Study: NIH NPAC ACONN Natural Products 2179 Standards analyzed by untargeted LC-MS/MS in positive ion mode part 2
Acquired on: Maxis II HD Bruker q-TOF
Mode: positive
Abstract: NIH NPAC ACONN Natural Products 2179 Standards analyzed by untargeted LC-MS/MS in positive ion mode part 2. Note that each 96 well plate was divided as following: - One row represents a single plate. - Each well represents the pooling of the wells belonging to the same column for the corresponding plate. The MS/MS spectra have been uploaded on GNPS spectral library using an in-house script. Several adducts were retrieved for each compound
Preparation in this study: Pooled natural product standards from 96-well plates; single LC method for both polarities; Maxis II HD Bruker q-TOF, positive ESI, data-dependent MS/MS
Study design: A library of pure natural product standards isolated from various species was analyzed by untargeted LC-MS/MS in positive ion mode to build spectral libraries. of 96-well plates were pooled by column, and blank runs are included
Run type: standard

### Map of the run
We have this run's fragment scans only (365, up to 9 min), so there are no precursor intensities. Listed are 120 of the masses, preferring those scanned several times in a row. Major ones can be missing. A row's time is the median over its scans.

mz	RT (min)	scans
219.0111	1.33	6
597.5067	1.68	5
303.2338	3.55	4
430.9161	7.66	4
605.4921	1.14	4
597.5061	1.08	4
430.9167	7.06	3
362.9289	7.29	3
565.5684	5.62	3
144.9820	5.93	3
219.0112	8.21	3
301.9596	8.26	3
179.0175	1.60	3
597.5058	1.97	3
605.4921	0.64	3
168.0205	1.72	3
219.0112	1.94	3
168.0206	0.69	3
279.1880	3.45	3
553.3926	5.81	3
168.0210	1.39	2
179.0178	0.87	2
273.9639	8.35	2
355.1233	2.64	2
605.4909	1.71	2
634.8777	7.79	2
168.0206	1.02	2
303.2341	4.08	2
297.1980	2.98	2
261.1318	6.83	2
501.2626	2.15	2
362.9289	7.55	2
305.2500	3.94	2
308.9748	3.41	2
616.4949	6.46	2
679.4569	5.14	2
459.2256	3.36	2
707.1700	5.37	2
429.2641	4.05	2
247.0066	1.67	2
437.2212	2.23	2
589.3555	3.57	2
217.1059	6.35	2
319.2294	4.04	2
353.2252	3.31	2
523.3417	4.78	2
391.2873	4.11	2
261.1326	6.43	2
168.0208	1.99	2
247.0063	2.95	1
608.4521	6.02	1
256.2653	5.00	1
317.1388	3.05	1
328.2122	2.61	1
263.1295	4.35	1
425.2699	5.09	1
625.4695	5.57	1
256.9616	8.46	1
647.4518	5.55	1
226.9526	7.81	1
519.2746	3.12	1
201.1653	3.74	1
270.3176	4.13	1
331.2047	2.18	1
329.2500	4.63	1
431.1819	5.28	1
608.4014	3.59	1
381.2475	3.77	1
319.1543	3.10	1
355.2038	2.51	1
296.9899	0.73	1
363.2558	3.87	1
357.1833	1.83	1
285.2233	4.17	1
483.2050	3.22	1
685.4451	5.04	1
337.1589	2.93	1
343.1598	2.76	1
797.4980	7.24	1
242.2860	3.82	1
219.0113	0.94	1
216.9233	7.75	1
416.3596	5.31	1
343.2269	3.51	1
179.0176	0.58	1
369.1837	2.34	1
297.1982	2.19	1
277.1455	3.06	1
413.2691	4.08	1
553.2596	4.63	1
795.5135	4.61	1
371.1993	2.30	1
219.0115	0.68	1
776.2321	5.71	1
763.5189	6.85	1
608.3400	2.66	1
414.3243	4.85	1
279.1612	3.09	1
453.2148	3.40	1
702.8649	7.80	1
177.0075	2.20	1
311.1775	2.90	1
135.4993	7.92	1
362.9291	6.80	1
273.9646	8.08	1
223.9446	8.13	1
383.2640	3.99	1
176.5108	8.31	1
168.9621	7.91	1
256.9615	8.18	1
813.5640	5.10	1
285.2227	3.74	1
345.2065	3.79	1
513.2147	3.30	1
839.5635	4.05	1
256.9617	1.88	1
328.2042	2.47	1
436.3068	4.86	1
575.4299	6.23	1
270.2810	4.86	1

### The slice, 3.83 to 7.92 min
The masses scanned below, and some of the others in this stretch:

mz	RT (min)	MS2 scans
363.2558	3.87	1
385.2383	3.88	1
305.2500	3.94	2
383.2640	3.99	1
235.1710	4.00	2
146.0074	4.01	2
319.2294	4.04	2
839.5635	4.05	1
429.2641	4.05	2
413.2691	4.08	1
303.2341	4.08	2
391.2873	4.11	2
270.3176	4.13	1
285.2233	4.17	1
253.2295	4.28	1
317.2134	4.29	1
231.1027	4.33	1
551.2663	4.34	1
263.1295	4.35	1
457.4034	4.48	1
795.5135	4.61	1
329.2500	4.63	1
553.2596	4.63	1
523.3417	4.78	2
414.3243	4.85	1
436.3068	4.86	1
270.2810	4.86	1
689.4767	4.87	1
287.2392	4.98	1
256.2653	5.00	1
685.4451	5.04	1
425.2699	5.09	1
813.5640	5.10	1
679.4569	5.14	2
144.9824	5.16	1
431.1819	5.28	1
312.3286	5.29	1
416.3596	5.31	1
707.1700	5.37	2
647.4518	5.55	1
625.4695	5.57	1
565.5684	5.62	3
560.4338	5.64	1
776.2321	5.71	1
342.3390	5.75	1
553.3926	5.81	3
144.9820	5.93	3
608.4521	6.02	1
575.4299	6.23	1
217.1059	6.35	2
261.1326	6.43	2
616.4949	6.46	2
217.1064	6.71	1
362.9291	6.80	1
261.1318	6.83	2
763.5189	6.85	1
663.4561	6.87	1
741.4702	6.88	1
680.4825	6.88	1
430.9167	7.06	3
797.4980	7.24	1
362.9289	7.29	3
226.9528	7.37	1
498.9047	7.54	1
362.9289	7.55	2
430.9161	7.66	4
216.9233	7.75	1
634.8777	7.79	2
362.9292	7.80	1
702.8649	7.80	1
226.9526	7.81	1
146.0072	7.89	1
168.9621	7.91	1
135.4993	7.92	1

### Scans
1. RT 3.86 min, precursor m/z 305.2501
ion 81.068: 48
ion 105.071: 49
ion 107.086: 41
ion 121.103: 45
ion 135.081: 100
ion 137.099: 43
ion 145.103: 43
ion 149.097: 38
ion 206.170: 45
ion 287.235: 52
The ion is C20H33O2+.
Chance of each structure for C20H32O2 [M+H]+: C=CC(C)(O)CCC1=C(C)CC(=O)C2C(C)(C)CCCC12C 0.31; 13-Hydroxy-7,14-labdadien-6-one, C=CC(C)(O)CCC1C(C)=CC(=O)C2C(C)(C)CCCC12C 0.07; not listed 0.62
Assigned peaks: m/z 287.235 C20H31O+ (loss of H2O); m/z 149.097 C10H13O+ (loss of C10H20O); m/z 145.103 C11H13+ (loss of C9H20O2); m/z 135.081 C9H11O+ (loss of C11H22O); m/z 107.086 C8H11+ (loss of C12H22O2); m/z 105.071 C8H9+; m/z 81.068 C6H9+

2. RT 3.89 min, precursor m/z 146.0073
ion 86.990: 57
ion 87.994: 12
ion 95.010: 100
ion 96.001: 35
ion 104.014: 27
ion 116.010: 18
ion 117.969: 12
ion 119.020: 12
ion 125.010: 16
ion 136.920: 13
Likely inorganic or metal-containing ion. A better scan would help confirm this.

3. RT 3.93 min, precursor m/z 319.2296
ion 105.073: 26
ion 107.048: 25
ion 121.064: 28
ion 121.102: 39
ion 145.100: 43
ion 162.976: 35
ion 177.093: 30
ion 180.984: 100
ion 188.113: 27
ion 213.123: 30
Tentative composition C20H31O3+. Much of the strong signal is not assigned to this ion.

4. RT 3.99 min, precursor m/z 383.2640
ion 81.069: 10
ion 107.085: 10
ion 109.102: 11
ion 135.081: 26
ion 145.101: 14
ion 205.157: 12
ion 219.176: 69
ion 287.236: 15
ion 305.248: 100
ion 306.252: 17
Tentative composition C18H39O8+. The call may need more than this one scan.
Assigned peaks: m/z 219.176 C15H23O+; m/z 205.157 C14H21O+; m/z 145.101 C11H13+; m/z 135.081 C9H11O+; m/z 109.102 C8H13+; m/z 107.085 C8H11+; m/z 81.069 C6H9+

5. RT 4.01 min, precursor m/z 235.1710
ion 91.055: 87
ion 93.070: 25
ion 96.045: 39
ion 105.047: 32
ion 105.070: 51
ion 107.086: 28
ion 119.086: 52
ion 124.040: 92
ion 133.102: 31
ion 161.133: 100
The ion is C15H23O2+. Likely class: Prenol lipids.
Chance of each structure: Polygodial, CC1(C)CCCC2(C)C(C=O)C(C=O)=CCC12 as [M+H]+ 0.07; CC(=CCCC1(C)C2CC3C(C2)C31C)C(=O)O as [M+H]+ 0.06; CC(=CCCC1(C)C2CCC(C2)C1(C)O)C(=O)O as [M+H-H2O]+ 0.04; not listed 0.83
Assigned peaks: m/z 161.133 C12H17+ (loss of C3H6O2); m/z 133.102 C10H13+ (loss of C5H10O2); m/z 119.086 C9H11+ (loss of C6H12O2); m/z 107.086 C8H11+ (loss of C7H12O2); m/z 105.070 C8H9+ (loss of C7H14O2); m/z 93.070 C7H9+ (loss of C8H14O2); m/z 91.055 C7H7+ (loss of C8H16O2)

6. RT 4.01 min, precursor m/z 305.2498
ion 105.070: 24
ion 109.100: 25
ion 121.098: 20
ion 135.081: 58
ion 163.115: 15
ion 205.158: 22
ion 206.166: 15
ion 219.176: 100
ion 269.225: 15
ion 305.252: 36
The ion is C20H33O2+.
Chance of each structure for C20H32O2 [M+H]+: 13-Hydroxy-7,14-labdadien-6-one, C=CC(C)(O)CCC1C(C)=CC(=O)C2C(C)(C)CCCC12C 0.18; C=CC(C)(O)CCC1=C(C)CC(=O)C2C(C)(C)CCCC12C 0.13; not listed 0.69
Assigned peaks: m/z 305.252 precursor; m/z 269.225 C20H29+ (loss of 2 H2O); m/z 219.176 C15H23O+ (loss of C5H10O); m/z 205.158 C14H21O+ (loss of C6H12O); m/z 135.081 C9H11O+ (loss of C11H22O); m/z 109.100 C8H13+ (loss of C12H20O2); m/z 105.070 C8H9+

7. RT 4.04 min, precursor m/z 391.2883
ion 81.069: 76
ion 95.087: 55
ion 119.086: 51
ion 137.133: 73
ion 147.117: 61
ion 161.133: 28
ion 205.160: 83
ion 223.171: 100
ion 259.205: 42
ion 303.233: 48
Tentative composition C24H39O4+.
Assigned peaks: m/z 303.233 C20H31O2+ (loss of C4H8O2); m/z 259.205 C18H27O+ (loss of C6H12O3); m/z 223.171 C14H23O2+ (loss of C10H16O2); m/z 205.160 C14H21O+ (loss of C10H18O3); m/z 161.133 C12H17+; m/z 147.117 C11H15+; m/z 137.133 C10H17+; m/z 119.086 C9H11+; m/z 95.087 C7H11+; m/z 81.069 C6H9+

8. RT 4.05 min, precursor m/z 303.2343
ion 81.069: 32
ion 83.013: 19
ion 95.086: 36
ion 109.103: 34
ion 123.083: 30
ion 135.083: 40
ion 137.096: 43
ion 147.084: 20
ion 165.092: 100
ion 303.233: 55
Tentative composition C20H31O2+.
Chance of each structure for C20H30O2 [M+H]+: CC(C)=C1C(=O)CC2(C)CC3C(=C(C)CCC12)CCC3(C)O 0.04; Mibolerone, CC1CC2=CC(=O)CCC2C2CCC3(C)C(CCC3(C)O)C12 0.04; Norethandrolone, CCC1(O)CCC2C3CCC4=CC(=O)CCC4C3CCC21C 0.04; not listed 0.88
Assigned peaks: m/z 303.233 precursor; m/z 165.092 C10H13O2+ (loss of C10H18); m/z 137.096 C9H13O+ (loss of C11H18O); m/z 109.103 C8H13+ (loss of C12H18O2); m/z 95.086 C7H11+; m/z 83.013 C4H3O2+; m/z 81.069 C6H9+

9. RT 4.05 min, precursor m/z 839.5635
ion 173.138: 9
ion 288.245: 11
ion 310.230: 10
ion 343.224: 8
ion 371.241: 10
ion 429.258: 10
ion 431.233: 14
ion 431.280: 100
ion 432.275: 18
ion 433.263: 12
Tentative composition C48H80NaO10+.
Assigned peaks: m/z 433.263 C25H37O6+

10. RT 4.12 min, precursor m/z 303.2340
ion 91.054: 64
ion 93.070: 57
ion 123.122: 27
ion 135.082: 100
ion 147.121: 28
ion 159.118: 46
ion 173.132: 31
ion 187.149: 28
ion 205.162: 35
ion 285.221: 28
The ion is C20H31O2+.
Assigned peaks: m/z 285.221 C20H29O+ (loss of H2O); m/z 187.149 C14H19+ (loss of C6H12O2); m/z 173.132 C13H17+ (loss of C7H14O2); m/z 159.118 C12H15+ (loss of C8H16O2); m/z 135.082 C9H11O+ (loss of C11H20O); m/z 93.070 C7H9+; m/z 91.054 C7H7+

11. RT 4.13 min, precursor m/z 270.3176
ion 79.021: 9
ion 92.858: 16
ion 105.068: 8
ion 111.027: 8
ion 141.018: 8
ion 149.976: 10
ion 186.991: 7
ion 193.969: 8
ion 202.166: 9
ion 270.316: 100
Tentative composition C18H40N+. A better scan would help confirm this.

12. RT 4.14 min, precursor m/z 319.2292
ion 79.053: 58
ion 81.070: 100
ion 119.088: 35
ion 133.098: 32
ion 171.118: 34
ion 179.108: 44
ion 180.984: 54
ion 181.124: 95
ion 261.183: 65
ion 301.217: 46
Tentative composition C20H31O3+.
Assigned peaks: m/z 301.217 C20H29O2+ (loss of H2O); m/z 261.183 C17H25O2+ (loss of C3H6O); m/z 181.124 C11H17O2+ (loss of C9H14O); m/z 179.108 C11H15O2+ (loss of C9H16O); m/z 171.118 C13H15+ (loss of C7H16O3); m/z 81.070 C6H9+; m/z 79.053 C6H7+

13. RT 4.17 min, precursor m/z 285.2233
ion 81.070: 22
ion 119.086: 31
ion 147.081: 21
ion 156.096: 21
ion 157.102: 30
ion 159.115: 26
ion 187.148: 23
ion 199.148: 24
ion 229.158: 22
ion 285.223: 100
Tentative composition C20H29O+.
Assigned peaks: m/z 285.223 precursor; m/z 229.158 C16H21O+ (loss of C4H8); m/z 199.148 C15H19+ (loss of C5H10O); m/z 187.148 C14H19+ (loss of C6H10O); m/z 157.102 C12H13+ (loss of C8H16O); m/z 147.081 C10H11O+ (loss of C10H18); m/z 119.086 C9H11+ (loss of C11H18O); m/z 81.070 C6H9+

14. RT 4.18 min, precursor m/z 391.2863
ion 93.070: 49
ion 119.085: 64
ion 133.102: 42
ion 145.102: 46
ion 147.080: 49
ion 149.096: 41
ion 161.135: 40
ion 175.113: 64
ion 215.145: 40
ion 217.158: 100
Tentative composition C24H39O4+.
Assigned peaks: m/z 217.158 C15H21O+ (loss of C9H18O3); m/z 215.145 C15H19O+ (loss of C9H20O3); m/z 175.113 C12H15O+; m/z 161.135 C12H17+; m/z 149.096 C10H13O+; m/z 147.080 C10H11O+; m/z 145.102 C11H13+; m/z 133.102 C10H13+; m/z 119.085 C9H11+; m/z 93.070 C7H9+

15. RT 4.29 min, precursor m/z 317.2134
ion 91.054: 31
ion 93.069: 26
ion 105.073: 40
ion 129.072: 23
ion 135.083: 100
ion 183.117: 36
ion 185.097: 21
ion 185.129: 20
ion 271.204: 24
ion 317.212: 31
Tentative composition C20H29O3+.

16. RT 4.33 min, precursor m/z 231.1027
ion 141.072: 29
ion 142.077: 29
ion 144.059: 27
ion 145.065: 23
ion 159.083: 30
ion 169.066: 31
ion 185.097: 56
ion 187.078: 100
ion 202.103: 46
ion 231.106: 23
Tentative composition C14H15O3+.
Assigned peaks: m/z 187.078 C12H11O2+ (loss of C2H4O); m/z 185.097 C13H13O+ (loss of CH2O2); m/z 169.066 C12H9O+ (loss of C2H6O2); m/z 145.065 C10H9O+ (loss of C4H6O2); m/z 141.072 C11H9+ (loss of C3H6O3)

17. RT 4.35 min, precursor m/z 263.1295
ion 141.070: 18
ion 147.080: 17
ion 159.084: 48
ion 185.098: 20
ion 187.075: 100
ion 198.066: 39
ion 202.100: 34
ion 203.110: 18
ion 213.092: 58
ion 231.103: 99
Likely formula C15H18O4 ([M+H]+, ion C15H19O4+).
Assigned peaks: m/z 231.103 C14H15O3+ (loss of CH4O); m/z 213.092 C14H13O2+; m/z 187.075 C12H11O2+ (loss of C3H8O2); m/z 185.098 C13H13O+ (loss of C2H6O3); m/z 147.080 C10H11O+ (loss of C5H8O3); m/z 141.070 C11H9+ (loss of C4H10O4)

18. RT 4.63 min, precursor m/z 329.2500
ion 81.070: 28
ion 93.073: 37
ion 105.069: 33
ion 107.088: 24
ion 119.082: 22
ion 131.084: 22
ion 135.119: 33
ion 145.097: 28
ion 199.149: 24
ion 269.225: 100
Tentative composition C22H33O2+.
Assigned peaks: m/z 269.225 C20H29+ (loss of C2H4O2); m/z 199.149 C15H19+ (loss of C7H14O2); m/z 135.119 C10H15+ (loss of C12H18O2); m/z 131.084 C10H11+ (loss of C12H22O2); m/z 105.069 C8H9+; m/z 81.070 C6H9+

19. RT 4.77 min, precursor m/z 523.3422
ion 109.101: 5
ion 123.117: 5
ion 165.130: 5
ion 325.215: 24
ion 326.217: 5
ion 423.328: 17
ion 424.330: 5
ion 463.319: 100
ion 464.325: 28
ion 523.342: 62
Likely formula C31H48O5 ([M+Na]+, ion C31H48NaO5+).
Assigned peaks: m/z 523.342 precursor; m/z 463.319 C29H44NaO3+ (loss of C2H4O2); m/z 123.117 C9H15+; m/z 109.101 C8H13+

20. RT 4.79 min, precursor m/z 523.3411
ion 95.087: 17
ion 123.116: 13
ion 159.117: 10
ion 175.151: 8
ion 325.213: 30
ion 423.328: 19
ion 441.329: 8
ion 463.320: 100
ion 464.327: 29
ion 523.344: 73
Tentative composition C31H48NaO5+.
Assigned peaks: m/z 523.344 precursor; m/z 159.117 C12H15+; m/z 95.087 C7H11+

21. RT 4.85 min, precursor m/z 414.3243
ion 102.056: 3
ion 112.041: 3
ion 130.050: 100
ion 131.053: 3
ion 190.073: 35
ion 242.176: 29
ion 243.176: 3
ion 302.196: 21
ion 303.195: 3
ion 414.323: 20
Likely formula C23H43NO5 ([M+H]+, ion C23H44NO5+).
Assigned peaks: m/z 414.323 precursor; m/z 302.196 C15H28NO5+ (loss of C8H16); m/z 242.176 C13H24NO3+ (loss of C10H20O2); m/z 190.073 C7H12NO5+; m/z 130.050 C5H8NO3+

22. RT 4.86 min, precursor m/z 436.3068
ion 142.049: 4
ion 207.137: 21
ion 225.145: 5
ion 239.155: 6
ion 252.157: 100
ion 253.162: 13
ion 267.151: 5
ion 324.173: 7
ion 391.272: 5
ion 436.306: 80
Elutes with scan 21, and together they fit one molecule, C23H43NO5, as [M+H]+ there and [M+Na]+ here. So this ion is probably C23H43NNaO5+.
Assigned peaks: m/z 436.306 precursor; m/z 252.157 C12H23NNaO3+ (loss of C11H20O2); m/z 225.145 C11H22NaO3+

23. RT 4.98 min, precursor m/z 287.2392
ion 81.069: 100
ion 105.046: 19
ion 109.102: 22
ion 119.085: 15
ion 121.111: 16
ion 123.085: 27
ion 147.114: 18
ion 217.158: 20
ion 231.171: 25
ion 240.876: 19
Tentative composition C20H31O+. Much of the strong signal is not assigned to this ion.

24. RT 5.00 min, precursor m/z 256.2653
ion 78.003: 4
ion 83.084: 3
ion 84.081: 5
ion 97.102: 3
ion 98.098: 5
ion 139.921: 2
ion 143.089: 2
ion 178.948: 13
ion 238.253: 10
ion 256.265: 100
Tentative composition C16H34NO+. A better scan would help confirm this.

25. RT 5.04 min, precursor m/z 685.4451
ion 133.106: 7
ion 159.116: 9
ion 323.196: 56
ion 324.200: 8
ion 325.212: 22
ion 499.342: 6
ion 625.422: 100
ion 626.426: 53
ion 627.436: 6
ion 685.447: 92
Tentative composition C42H62NaO6+.
Assigned peaks: m/z 685.447 precursor; m/z 625.422 C40H58NaO4+ (loss of C2H4O2); m/z 325.212 C20H30NaO2+; m/z 323.196 C20H28NaO2+

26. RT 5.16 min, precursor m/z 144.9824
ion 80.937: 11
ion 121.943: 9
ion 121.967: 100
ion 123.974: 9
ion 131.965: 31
Tentative composition C5H2N2NaS+. A better scan would help confirm this. Much of the strong signal is not assigned to this ion.

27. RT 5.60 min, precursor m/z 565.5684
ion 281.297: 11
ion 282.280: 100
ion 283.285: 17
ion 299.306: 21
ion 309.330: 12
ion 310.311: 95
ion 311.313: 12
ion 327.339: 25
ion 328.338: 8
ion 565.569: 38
[M+H]+ of C36H72N2O2; probably N-[2-(hexadecanoylamino)ethyl]octadecanamide, CCCCCCCCCCCCCCCCCC(=O)NCCNC(=O)CCCCCCCCCCCCCCC or a near isomer. Likely class: Fatty Acyls.
Assigned peaks: m/z 565.569 precursor; m/z 327.339 C20H43N2O+; m/z 310.311 C20H40NO+; m/z 309.330 C20H41N2+; m/z 299.306 C18H39N2O+; m/z 282.280 C18H36NO+; m/z 281.297 C18H37N2+

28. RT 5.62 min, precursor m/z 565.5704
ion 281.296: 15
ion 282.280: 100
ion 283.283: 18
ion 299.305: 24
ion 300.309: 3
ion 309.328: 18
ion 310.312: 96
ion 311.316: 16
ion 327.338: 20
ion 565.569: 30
[M+H]+ of C36H72N2O2; probably N-[2-(hexadecanoylamino)ethyl]octadecanamide, CCCCCCCCCCCCCCCCCC(=O)NCCNC(=O)CCCCCCCCCCCCCCC or a near isomer. Likely class: Fatty Acyls.
Assigned peaks: m/z 565.569 precursor; m/z 327.338 C20H43N2O+; m/z 310.312 C20H40NO+; m/z 309.328 C20H41N2+; m/z 299.305 C18H39N2O+; m/z 282.280 C18H36NO+; m/z 281.296 C18H37N2+

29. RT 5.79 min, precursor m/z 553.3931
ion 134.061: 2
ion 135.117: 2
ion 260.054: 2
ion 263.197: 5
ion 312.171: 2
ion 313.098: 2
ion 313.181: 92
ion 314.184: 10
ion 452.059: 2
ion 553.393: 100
Tentative composition C30H58NaO5S+.
Chance of each structure for C30H58O5S [M+Na]+: Didodecyl 3,3'-sulphinylbispropionate, CCCCCCCCCCCCOC(=O)CC[S+]([O-])CCC(=O)OCCCCCCCCCCCC 0.37; not listed 0.63
Assigned peaks: m/z 553.393 precursor; m/z 263.197 C15H28NaO2+

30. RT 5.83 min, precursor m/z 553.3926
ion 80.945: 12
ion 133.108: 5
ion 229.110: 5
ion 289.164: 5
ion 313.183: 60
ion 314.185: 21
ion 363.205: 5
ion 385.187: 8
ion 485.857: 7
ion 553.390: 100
Tentatively vitamin e succinate, Cc1c(C)c2c(c(C)c1OC(=O)CCC(=O)O)CCC(C)(CCCC(C)CCCC(C)CCCC(C)C)O2 or a related isomer (C33H54O5, [M+Na]+). A better scan would help confirm this.
Assigned peaks: m/z 553.390 precursor; m/z 313.183 C20H25O3+; m/z 229.110 C11H17O5+

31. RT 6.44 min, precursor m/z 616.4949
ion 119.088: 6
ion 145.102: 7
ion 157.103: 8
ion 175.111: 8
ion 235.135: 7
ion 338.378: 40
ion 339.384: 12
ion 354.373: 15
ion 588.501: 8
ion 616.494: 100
Tentative composition C38H66NO5+.
Assigned peaks: m/z 616.494 precursor; m/z 588.501 C37H66NO4+ (loss of CO); m/z 354.373 C23H48NO+; m/z 338.378 C23H48N+; m/z 235.135 C14H19O3+; m/z 175.111 C12H15O+; m/z 157.103 C12H13+; m/z 145.102 C11H13+; m/z 119.088 C9H11+

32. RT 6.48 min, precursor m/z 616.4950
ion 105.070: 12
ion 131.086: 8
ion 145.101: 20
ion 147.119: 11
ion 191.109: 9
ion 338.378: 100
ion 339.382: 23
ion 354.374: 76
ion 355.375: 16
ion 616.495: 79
Tentative composition C38H66NO5+.
Assigned peaks: m/z 616.495 precursor; m/z 354.374 C23H48NO+; m/z 338.378 C23H48N+; m/z 191.109 C12H15O2+; m/z 147.119 C11H15+; m/z 145.101 C11H13+; m/z 131.086 C10H11+; m/z 105.070 C8H9+

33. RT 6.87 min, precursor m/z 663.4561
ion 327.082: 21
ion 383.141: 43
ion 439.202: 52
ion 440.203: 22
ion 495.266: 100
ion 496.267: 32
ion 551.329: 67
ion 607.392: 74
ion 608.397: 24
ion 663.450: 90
[M+H]+ of C42H63O4P, probably Tris(2,4-di-tert-butylphenyl)phosphate, CC(C)(C)c1ccc(OP(=O)(Oc2ccc(C(C)(C)C)cc2C(C)(C)C)Oc2ccc(C(C)(C)C)cc2C(C)(C)C)c(C(C)(C)C)c1. Likely class: Organic phosphoric acids and derivatives.
Chance of each structure for C42H63O4P [M+H]+: Tris(2,4-di-tert-butylphenyl)phosphate, CC(C)(C)c1ccc(OP(=O)(Oc2ccc(C(C)(C)C)cc2C(C)(C)C)Oc2ccc(C(C)(C)C)cc2C(C)(C)C)c(C(C)(C)C)c1 0.82; not listed 0.18
Assigned peaks: m/z 663.450 precursor; m/z 607.392 C38H56O4P+ (loss of C4H8); m/z 551.329 C34H48O4P+ (loss of C8H16); m/z 495.266 C30H40O4P+ (loss of C12H24); m/z 439.202 C26H32O4P+; m/z 383.141 C22H24O4P+

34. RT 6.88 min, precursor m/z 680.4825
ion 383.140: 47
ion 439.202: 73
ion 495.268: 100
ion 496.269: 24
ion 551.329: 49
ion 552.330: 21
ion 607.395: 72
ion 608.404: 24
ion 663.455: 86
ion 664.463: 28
Elutes with scan 33, and together they fit one molecule, C42H63O4P, as [M+H]+ there and [M+NH4]+ here. So this ion is probably C42H67NO4P+.
Assigned peaks: m/z 663.455 C42H64O4P+ (loss of NH3); m/z 607.395 C38H56O4P+ (loss of C4H11N); m/z 551.329 C34H48O4P+ (loss of C8H19N); m/z 495.268 C30H40O4P+ (loss of C12H27N); m/z 439.202 C26H32O4P+; m/z 383.140 C22H24O4P+

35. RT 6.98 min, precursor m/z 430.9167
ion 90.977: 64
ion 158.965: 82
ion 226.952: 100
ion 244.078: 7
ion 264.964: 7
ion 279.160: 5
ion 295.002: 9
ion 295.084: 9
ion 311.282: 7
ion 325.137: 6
Likely salt cluster ion.

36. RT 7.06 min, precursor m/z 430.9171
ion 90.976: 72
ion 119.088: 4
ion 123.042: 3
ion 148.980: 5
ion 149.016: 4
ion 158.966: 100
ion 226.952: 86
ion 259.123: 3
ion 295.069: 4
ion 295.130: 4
Likely salt cluster ion.

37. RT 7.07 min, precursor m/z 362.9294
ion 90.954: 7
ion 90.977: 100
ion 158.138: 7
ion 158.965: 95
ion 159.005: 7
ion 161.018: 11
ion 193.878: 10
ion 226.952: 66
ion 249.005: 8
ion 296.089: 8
Likely salt cluster ion.

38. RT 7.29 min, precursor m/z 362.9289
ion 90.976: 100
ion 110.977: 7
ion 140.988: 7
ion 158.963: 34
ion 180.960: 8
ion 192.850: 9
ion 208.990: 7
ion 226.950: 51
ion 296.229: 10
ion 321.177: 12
Likely salt cluster ion.

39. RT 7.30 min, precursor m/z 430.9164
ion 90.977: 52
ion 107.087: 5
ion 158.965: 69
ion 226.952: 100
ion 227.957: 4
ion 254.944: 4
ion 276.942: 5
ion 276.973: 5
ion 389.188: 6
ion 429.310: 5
Likely salt cluster ion.

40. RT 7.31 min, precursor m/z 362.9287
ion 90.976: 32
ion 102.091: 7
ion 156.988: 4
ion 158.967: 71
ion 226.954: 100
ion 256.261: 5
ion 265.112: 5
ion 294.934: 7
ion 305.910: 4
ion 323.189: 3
Likely salt cluster ion.

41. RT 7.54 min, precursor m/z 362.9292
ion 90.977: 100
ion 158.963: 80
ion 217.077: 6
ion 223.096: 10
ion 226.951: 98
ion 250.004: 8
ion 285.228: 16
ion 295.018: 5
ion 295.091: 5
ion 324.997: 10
Likely salt cluster ion.

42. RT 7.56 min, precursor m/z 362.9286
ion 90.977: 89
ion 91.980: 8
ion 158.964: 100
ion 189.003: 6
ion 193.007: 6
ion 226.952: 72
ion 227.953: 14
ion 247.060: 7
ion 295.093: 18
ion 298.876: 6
Likely salt cluster ion.

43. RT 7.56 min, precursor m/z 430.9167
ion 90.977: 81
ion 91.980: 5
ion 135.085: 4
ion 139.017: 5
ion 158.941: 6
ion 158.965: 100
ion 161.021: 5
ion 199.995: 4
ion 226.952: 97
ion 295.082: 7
Likely salt cluster ion.

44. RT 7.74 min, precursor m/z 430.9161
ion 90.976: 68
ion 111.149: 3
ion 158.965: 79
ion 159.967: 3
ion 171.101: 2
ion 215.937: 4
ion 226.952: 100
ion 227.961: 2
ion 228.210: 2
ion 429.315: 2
Likely salt cluster ion.

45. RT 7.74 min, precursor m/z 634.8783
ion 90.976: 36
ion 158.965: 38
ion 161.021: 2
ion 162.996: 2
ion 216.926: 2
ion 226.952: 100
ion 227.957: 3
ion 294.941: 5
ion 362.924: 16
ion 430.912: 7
Likely salt cluster ion.

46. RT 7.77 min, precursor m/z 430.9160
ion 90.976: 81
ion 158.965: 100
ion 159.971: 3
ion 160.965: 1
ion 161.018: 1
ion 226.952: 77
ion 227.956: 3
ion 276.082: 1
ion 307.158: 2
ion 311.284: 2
Likely salt cluster ion.

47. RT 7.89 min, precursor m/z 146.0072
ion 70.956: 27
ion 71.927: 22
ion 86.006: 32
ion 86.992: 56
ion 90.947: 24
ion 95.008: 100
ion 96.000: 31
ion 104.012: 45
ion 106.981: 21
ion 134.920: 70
Likely inorganic or metal-containing ion. A better scan would help confirm this.

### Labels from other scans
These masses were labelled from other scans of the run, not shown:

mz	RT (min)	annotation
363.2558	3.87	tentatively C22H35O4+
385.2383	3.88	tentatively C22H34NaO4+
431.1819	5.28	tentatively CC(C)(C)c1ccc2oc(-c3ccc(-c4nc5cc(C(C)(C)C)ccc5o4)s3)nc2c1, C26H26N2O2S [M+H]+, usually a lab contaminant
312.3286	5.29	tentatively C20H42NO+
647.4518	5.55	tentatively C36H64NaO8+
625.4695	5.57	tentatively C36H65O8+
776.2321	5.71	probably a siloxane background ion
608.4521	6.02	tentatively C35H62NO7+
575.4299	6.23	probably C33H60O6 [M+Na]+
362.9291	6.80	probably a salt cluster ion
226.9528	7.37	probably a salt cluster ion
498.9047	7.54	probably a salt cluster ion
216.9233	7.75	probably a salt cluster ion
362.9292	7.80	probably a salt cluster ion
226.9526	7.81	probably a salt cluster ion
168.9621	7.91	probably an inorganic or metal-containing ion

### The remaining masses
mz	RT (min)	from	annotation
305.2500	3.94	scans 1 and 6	C20H33O2+
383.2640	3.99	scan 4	tentatively C18H39O8+
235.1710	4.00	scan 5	C15H23O2+
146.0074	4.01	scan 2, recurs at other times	probably an inorganic or metal-containing ion (perhaps background, or a peak's tail)
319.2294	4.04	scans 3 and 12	tentatively C20H31O3+ (the spectrum may be mixed)
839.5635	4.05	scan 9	tentatively C48H80NaO10+
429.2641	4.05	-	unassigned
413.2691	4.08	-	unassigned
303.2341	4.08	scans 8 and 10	tentatively C20H31O2+
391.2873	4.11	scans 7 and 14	tentatively C24H39O4+
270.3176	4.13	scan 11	tentatively C18H40N+
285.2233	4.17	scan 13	tentatively C20H29O+
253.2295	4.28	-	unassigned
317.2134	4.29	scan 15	tentatively C20H29O3+
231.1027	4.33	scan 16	tentatively C14H15O3+
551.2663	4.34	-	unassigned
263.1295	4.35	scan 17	probably C15H18O4 [M+H]+
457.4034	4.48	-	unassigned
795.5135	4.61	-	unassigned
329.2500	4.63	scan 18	tentatively C22H33O2+
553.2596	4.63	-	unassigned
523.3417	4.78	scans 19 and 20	probably C31H48O5 [M+Na]+
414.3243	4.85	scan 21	probably C23H43NO5 [M+H]+
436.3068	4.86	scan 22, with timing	probably [M+Na]+ of the molecule that gives 414.3243 (C23H43NO5)
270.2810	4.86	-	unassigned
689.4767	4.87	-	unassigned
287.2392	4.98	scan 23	tentatively C20H31O+ (the spectrum may be mixed)
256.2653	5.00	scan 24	tentatively C16H34NO+
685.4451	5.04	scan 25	tentatively C42H62NaO6+
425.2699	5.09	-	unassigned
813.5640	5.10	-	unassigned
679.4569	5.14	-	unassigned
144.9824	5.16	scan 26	tentatively C5H2N2NaS+ (the spectrum may be mixed)
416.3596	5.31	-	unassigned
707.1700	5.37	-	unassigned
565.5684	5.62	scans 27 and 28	likely N-[2-(hexadecanoylamino)ethyl]octadecanamide or an isomer, C36H72N2O2 [M+H]+, usually a lab contaminant
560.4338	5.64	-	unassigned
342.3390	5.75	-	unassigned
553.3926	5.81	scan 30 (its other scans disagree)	tentatively vitamin e succinate or an isomer, C33H54O5 [M+Na]+
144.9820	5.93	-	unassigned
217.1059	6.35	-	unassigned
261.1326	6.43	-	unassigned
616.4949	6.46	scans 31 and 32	tentatively C38H66NO5+
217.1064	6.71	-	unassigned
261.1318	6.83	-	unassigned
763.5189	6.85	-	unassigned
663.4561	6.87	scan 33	likely Tris(2,4-di-tert-butylphenyl)phosphate, C42H63O4P [M+H]+, usually a lab contaminant
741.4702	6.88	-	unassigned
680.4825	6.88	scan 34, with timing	probably [M+NH4]+ of the molecule that gives 663.4561 (likely Tris(2,4-di-tert-butylphenyl)phosphate), usually a lab contaminant
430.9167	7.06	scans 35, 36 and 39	probably a salt cluster ion
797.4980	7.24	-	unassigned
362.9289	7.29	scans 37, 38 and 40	probably a salt cluster ion
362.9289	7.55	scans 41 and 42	probably a salt cluster ion
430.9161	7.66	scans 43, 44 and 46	probably a salt cluster ion
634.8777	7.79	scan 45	probably a salt cluster ion
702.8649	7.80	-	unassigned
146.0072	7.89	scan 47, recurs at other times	probably an inorganic or metal-containing ion (perhaps background, or a peak's tail)
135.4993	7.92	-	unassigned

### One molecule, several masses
- At 4.85 min, 2 masses probably come from one molecule, C23H43NO5: 414.3243 [M+H]+ and 436.3068 [M+Na]+.
- At 6.87 min, 2 masses probably come from one molecule, likely Tris(2,4-di-tert-butylphenyl)phosphate (C42H63O4P), usually a lab contaminant: 663.4561 [M+H]+ and 680.4825 [M+NH4]+.